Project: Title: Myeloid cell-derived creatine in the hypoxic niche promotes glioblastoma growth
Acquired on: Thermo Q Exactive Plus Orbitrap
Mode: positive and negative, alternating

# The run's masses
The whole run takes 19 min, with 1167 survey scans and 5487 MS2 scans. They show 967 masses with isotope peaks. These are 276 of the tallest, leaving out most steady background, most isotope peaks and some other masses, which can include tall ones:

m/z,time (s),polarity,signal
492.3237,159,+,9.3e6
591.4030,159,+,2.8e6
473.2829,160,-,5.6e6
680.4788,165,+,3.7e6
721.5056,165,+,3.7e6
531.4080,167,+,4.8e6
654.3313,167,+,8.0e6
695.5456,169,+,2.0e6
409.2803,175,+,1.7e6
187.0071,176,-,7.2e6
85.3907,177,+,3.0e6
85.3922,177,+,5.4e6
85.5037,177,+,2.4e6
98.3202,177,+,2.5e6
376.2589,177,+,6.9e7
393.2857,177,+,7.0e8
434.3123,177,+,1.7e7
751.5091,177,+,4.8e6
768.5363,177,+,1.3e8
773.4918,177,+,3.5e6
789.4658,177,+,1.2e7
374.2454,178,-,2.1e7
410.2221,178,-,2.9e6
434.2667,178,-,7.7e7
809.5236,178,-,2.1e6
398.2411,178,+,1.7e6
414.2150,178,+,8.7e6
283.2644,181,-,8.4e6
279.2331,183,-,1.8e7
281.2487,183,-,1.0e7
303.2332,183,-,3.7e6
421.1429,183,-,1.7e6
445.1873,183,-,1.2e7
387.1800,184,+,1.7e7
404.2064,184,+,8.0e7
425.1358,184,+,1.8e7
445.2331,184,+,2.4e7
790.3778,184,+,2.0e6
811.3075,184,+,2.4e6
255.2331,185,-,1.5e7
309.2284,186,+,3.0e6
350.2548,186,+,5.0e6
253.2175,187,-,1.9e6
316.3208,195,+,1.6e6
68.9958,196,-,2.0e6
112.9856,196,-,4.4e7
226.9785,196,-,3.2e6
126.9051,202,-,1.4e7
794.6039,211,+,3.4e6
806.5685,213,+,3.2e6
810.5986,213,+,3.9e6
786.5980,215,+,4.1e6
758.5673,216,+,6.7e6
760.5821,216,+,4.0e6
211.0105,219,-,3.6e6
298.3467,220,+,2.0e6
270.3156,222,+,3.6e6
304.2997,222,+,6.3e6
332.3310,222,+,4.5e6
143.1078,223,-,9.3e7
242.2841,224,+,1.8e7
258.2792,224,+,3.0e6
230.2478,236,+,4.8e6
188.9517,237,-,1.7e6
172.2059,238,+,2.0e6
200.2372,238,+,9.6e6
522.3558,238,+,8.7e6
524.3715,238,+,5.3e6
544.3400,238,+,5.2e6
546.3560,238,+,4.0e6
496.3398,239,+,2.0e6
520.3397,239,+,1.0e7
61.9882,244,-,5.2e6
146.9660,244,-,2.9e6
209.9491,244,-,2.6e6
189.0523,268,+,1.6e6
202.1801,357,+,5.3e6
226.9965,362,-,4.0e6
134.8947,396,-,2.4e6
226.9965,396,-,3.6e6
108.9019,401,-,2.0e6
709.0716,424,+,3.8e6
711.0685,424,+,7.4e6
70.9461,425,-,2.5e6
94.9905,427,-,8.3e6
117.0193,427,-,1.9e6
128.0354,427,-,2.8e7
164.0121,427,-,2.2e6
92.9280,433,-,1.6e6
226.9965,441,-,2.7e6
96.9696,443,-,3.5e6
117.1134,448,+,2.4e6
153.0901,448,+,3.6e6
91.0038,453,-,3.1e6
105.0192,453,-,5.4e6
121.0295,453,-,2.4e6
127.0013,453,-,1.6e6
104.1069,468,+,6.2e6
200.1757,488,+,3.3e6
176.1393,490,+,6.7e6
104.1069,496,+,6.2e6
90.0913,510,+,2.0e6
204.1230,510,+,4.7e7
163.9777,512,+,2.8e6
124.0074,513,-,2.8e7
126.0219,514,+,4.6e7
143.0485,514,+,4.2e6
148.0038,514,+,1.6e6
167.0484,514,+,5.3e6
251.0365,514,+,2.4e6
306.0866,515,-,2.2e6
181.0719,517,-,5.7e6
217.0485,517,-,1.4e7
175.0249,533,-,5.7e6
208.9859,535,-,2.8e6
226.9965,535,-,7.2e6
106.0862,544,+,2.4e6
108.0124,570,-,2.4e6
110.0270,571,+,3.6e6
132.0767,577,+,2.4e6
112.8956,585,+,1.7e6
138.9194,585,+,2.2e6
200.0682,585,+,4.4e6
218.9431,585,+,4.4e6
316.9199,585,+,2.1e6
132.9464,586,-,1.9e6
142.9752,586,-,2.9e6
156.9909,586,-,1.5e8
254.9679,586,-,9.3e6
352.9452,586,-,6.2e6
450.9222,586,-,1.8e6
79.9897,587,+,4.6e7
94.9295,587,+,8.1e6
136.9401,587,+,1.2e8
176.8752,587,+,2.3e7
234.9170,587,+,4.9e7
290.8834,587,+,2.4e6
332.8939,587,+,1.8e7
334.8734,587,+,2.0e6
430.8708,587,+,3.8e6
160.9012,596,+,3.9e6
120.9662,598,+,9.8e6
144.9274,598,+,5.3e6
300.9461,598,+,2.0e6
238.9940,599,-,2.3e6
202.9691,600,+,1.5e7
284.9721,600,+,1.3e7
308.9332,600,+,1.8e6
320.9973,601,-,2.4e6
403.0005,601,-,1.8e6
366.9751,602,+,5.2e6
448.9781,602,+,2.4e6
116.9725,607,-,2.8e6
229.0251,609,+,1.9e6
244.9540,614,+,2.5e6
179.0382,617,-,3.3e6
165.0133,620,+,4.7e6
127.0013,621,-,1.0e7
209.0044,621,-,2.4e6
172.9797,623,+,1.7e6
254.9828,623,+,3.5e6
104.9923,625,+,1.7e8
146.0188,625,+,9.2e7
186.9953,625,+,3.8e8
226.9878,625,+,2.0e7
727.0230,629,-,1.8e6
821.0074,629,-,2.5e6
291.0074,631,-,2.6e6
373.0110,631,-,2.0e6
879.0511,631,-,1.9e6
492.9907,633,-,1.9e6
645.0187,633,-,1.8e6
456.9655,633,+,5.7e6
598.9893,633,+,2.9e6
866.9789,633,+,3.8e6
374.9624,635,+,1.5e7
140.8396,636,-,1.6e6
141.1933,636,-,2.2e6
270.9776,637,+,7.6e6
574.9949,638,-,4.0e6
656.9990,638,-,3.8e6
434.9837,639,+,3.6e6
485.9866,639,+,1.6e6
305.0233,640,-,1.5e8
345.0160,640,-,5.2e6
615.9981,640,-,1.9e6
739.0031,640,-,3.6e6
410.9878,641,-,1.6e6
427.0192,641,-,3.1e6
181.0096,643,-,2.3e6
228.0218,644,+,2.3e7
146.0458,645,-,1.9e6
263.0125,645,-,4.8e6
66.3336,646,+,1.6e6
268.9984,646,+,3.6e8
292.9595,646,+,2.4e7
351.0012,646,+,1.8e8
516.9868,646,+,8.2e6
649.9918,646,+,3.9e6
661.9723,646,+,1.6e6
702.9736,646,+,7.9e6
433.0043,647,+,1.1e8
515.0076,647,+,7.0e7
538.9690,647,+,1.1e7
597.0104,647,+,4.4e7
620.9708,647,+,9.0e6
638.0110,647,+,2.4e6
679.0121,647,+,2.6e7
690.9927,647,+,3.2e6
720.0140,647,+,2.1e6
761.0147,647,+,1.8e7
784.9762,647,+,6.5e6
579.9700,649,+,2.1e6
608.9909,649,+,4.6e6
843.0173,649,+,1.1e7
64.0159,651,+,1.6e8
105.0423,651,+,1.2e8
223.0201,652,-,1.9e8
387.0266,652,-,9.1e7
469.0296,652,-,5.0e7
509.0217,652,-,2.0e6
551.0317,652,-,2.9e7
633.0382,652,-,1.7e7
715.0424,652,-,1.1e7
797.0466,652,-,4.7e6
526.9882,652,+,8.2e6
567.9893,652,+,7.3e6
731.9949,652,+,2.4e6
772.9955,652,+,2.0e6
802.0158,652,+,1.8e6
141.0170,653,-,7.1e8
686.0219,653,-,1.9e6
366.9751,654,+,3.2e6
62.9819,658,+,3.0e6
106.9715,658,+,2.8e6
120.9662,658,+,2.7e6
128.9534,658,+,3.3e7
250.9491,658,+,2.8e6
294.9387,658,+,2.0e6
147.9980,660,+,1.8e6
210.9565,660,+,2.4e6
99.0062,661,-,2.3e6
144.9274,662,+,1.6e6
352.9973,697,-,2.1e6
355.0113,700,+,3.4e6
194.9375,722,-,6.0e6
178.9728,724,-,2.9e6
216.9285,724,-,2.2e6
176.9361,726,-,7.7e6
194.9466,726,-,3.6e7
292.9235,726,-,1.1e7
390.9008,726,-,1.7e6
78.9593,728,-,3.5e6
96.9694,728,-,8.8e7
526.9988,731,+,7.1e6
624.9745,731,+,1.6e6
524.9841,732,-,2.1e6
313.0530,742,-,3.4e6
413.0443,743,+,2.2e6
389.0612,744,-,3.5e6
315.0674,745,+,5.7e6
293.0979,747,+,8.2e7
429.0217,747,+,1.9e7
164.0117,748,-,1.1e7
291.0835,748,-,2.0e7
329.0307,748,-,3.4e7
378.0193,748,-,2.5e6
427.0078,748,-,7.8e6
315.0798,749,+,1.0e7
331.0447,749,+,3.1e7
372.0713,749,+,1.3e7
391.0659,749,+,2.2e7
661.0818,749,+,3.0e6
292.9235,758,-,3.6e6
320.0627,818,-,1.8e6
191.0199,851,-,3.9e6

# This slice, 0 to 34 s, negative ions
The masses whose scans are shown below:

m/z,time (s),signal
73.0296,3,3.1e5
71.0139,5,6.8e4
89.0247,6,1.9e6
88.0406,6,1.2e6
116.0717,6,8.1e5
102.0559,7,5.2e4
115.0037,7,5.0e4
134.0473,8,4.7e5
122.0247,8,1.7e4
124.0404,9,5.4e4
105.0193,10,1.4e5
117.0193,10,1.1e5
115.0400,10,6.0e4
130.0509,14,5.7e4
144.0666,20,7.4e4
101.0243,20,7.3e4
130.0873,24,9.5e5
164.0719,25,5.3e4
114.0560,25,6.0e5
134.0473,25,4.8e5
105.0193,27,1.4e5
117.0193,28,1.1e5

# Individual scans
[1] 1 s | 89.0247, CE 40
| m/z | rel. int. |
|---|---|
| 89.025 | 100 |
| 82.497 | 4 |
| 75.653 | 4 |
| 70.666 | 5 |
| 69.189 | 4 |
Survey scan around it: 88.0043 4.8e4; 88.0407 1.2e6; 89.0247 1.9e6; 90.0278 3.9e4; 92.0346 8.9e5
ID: Ion formula probably C3H5O3-. A better scan would help confirm this.

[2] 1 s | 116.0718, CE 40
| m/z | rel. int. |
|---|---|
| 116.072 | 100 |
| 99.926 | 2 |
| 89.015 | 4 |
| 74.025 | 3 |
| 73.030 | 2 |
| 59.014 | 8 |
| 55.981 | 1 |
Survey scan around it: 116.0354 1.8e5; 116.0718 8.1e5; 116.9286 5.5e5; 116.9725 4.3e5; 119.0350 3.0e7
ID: The ion is C5H10NO2-. Likely class: Carboxylic acids and derivatives.
Annotated peaks:
  59.014 = C2H3O2-
  73.030 = C3H5O2-
  74.025 = C2H4NO2-
  116.072 = precursor

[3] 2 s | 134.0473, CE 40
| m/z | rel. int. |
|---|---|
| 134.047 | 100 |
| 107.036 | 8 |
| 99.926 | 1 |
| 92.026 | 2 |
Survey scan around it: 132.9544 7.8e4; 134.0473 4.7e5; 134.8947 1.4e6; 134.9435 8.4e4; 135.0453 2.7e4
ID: The ion is C5H4N5-.
Annotated peaks:
  92.026 = C4H2N3-
  107.036 = C4H3N4-
  134.047 = precursor

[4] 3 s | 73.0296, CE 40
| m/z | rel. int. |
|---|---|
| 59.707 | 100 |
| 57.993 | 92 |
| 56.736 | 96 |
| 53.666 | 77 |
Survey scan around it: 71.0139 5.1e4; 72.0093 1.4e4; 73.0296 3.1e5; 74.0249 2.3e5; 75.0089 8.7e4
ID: The ion is C3H5O2-. May be an in-source fragment. Some main peaks are unassigned, so the spectrum may be mixed.

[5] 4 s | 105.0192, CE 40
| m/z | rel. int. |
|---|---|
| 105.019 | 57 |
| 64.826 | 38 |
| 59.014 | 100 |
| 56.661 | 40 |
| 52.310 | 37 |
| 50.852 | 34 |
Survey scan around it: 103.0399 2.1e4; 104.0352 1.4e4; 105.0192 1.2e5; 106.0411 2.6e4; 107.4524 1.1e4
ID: The ion is C3H5O4-. A better scan would help confirm this.

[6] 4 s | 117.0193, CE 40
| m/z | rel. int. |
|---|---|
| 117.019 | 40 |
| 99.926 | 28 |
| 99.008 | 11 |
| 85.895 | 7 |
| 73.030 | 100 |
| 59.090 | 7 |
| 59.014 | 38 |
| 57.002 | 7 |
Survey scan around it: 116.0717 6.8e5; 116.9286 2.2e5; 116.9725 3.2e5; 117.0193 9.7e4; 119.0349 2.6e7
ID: The ion is C4H5O4-.
Annotated peaks:
  59.014 = C2H3O2-
  73.030 = C3H5O2-
  99.008 = C4H3O3-
  117.019 = precursor

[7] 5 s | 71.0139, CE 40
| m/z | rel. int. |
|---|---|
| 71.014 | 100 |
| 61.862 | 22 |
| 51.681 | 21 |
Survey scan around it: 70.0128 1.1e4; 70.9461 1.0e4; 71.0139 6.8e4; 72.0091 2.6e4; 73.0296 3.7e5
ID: The ion is C3H3O2-. Another ion of the same compound would help confirm this.

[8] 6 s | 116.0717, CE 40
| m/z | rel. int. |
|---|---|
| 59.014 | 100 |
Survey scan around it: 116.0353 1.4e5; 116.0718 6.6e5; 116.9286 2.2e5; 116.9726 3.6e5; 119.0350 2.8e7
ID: The ion is C5H10NO2-.
Annotated peaks:
  59.014 = C2H3O2-

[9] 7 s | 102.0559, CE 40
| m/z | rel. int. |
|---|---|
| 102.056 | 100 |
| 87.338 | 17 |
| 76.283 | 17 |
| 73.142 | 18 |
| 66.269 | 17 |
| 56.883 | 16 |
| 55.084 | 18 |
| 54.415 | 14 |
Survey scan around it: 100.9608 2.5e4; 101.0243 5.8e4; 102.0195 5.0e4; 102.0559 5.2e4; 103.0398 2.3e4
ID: The ion is C4H8NO2-. A better scan would help confirm this. Some main peaks are unassigned, so the spectrum may be mixed.

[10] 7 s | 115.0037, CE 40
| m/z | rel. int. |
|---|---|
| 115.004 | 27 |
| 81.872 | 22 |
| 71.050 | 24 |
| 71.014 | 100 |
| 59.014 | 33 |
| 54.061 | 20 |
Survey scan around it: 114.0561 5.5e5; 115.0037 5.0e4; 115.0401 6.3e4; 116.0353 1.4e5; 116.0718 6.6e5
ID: The ion is C4H3O4-.
Annotated peaks:
  59.014 = C2H3O2-
  71.014 = C3H3O2-
  115.004 = precursor

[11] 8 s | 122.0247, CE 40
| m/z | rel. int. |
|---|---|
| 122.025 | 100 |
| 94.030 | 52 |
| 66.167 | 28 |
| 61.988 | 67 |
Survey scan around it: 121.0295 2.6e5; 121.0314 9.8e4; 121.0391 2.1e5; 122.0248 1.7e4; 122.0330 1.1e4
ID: Ion formula probably C6H4NO2-. The spectrum may be mixed.

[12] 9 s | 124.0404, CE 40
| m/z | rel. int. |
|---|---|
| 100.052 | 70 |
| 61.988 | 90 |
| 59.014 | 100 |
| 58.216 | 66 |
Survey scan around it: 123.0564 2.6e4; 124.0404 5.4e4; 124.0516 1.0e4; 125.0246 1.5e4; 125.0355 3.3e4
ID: The ion is C6H6NO2-. Some main peaks are unassigned, so the spectrum may be mixed.

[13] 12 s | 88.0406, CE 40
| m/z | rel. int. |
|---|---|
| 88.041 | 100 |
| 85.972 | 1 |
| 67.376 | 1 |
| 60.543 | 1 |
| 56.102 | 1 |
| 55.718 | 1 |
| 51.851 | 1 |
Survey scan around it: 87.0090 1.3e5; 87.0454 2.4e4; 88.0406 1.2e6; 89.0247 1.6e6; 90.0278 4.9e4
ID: The ion is C3H6NO2-. May be an in-source fragment.

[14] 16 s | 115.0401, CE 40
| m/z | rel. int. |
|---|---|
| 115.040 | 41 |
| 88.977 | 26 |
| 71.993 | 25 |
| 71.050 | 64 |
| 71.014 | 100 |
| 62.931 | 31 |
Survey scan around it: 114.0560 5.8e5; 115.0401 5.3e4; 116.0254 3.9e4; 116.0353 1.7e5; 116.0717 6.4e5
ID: C5H7O3-; most likely C5H8O3 as [M-H]-. No structure assigned. The spectrum may be mixed.
Chance of each structure for C5H8O3 [M-H]-:
  2-Oxopentanoic acid, CCCC(=O)C(=O)O 0.06
  2,3-dimethyloxirane-2-carboxylic acid, CC1OC1(C)C(=O)O 0.06
  2-(3-methyloxiran-2-yl)acetic acid, CC1OC1CC(=O)O (in silico) 0.03
  none of these 0.85
Annotated peaks:
  71.014 = C3H3O2-
  71.050 = C4H7O-
  115.040 = precursor

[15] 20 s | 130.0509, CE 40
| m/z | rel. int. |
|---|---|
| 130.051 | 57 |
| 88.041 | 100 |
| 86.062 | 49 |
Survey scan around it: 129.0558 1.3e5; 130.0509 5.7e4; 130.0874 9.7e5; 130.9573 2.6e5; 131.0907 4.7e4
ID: The ion is C5H8NO3-.
Annotated peaks:
  86.062 = C4H8NO-
  88.041 = C3H6NO2-
  130.051 = precursor

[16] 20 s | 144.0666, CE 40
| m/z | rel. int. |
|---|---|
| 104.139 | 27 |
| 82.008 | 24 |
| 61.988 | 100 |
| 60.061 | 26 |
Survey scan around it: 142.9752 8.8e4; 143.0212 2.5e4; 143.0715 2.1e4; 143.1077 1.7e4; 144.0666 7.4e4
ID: The ion is C6H10NO3-.

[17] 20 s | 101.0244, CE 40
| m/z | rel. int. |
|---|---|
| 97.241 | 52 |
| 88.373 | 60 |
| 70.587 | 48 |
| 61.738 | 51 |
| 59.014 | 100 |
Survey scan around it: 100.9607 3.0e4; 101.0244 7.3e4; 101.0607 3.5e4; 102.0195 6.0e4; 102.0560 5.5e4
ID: The ion is C4H5O3-. A better scan would help confirm this. Some main peaks are unassigned, so the spectrum may be mixed. The spectrum may be mixed.

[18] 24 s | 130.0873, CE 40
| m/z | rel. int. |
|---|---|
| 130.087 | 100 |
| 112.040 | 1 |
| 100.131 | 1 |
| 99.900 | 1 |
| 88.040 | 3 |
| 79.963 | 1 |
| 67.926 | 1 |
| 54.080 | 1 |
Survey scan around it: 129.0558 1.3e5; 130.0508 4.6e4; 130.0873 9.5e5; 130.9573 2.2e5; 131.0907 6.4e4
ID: The ion is C6H12NO2-.

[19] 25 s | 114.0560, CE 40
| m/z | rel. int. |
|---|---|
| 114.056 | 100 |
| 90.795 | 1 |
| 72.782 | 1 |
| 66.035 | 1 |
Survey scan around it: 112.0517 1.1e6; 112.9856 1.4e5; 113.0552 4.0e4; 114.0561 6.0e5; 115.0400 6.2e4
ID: The ion is C5H8NO2-. A better scan would help confirm this.

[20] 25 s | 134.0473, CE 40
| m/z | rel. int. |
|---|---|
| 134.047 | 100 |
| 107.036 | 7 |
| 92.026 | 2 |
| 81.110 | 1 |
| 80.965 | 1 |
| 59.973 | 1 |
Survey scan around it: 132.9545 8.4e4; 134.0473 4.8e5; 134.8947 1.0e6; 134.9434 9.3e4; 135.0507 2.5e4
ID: The ion is C5H4N5-.
Annotated peaks:
  92.026 = C4H2N3-
  107.036 = C4H3N4-
  134.047 = precursor

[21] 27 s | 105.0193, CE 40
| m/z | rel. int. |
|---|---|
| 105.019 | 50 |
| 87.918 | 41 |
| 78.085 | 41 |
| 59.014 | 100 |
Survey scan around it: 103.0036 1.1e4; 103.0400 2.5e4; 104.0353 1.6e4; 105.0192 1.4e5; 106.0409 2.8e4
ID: The ion is C3H5O4-.
Annotated peaks:
  59.014 = C2H3O2-
  105.019 = precursor

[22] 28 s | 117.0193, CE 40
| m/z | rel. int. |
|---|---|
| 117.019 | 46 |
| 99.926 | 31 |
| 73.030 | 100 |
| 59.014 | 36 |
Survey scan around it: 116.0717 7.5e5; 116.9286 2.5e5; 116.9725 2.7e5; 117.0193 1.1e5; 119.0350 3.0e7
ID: The ion is C4H5O4-.
Annotated peaks:
  59.014 = C2H3O2-
  73.030 = C3H5O2-
  117.019 = precursor

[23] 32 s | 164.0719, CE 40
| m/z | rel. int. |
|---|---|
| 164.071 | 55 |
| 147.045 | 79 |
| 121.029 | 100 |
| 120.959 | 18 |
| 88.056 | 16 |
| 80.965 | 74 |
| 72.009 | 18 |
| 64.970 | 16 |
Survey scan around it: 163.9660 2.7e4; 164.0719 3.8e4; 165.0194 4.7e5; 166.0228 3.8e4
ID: Likely Phenylalanine, NC(Cc1ccccc1)C(=O)O or a close isomer (C9H11NO2, [M-H]-).
Chance of each structure for C9H11NO2 [M-H]-:
  Phenylalanine, NC(Cc1ccccc1)C(=O)O 0.46
  none of these 0.54
Annotated peaks:
  72.009 = C2H2NO2-
  121.029 = C7H5O2-
  147.045 = C9H7O2-
  164.071 = precursor

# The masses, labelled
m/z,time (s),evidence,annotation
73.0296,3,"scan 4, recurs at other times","probably C3H5O2- (the spectrum may be mixed) (perhaps background, or a peak's tail)"
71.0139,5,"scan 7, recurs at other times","probably C3H3O2- (perhaps background, or a peak's tail)"
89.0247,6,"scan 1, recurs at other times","tentatively C3H5O3- (perhaps background, or a peak's tail)"
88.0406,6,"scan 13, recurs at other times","probably C3H6NO2- (perhaps background, or a peak's tail)"
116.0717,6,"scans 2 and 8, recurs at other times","C5H10NO2- (perhaps background, or a peak's tail)"
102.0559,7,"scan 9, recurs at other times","probably C4H8NO2- (the spectrum may be mixed) (perhaps background, or a peak's tail)"
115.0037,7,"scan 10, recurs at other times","C4H3O4- (perhaps background, or a peak's tail)"
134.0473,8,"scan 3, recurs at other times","C5H4N5- (perhaps background, or a peak's tail)"
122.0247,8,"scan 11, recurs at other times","tentatively C6H4NO2- (the spectrum may be mixed) (perhaps background, or a peak's tail)"
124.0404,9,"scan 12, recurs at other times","probably C6H6NO2- (the spectrum may be mixed) (perhaps background, or a peak's tail)"
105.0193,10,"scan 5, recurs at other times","probably C3H5O4- (perhaps background, or a peak's tail)"
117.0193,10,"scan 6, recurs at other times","C4H5O4- (perhaps background, or a peak's tail)"
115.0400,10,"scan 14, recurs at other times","probably C5H8O3 [M-H]- (the spectrum may be mixed) (perhaps background, or a peak's tail)"
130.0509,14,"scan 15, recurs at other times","C5H8NO3- (perhaps background, or a peak's tail)"
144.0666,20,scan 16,C6H10NO3-
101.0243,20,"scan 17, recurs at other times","probably C4H5O3- (the spectrum may be mixed) (perhaps background, or a peak's tail)"
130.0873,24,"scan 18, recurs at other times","probably C6H12NO2- (perhaps background, or a peak's tail)"
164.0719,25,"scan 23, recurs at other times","likely Phenylalanine or an isomer, C9H11NO2 [M-H]- (perhaps background, or a peak's tail)"
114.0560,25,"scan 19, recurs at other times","probably C5H8NO2- (perhaps background, or a peak's tail)"
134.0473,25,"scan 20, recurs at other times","C5H4N5- (perhaps background, or a peak's tail)"
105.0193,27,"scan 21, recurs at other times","C3H5O4- (perhaps background, or a peak's tail)"
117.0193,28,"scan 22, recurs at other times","C4H5O4- (perhaps background, or a peak's tail)"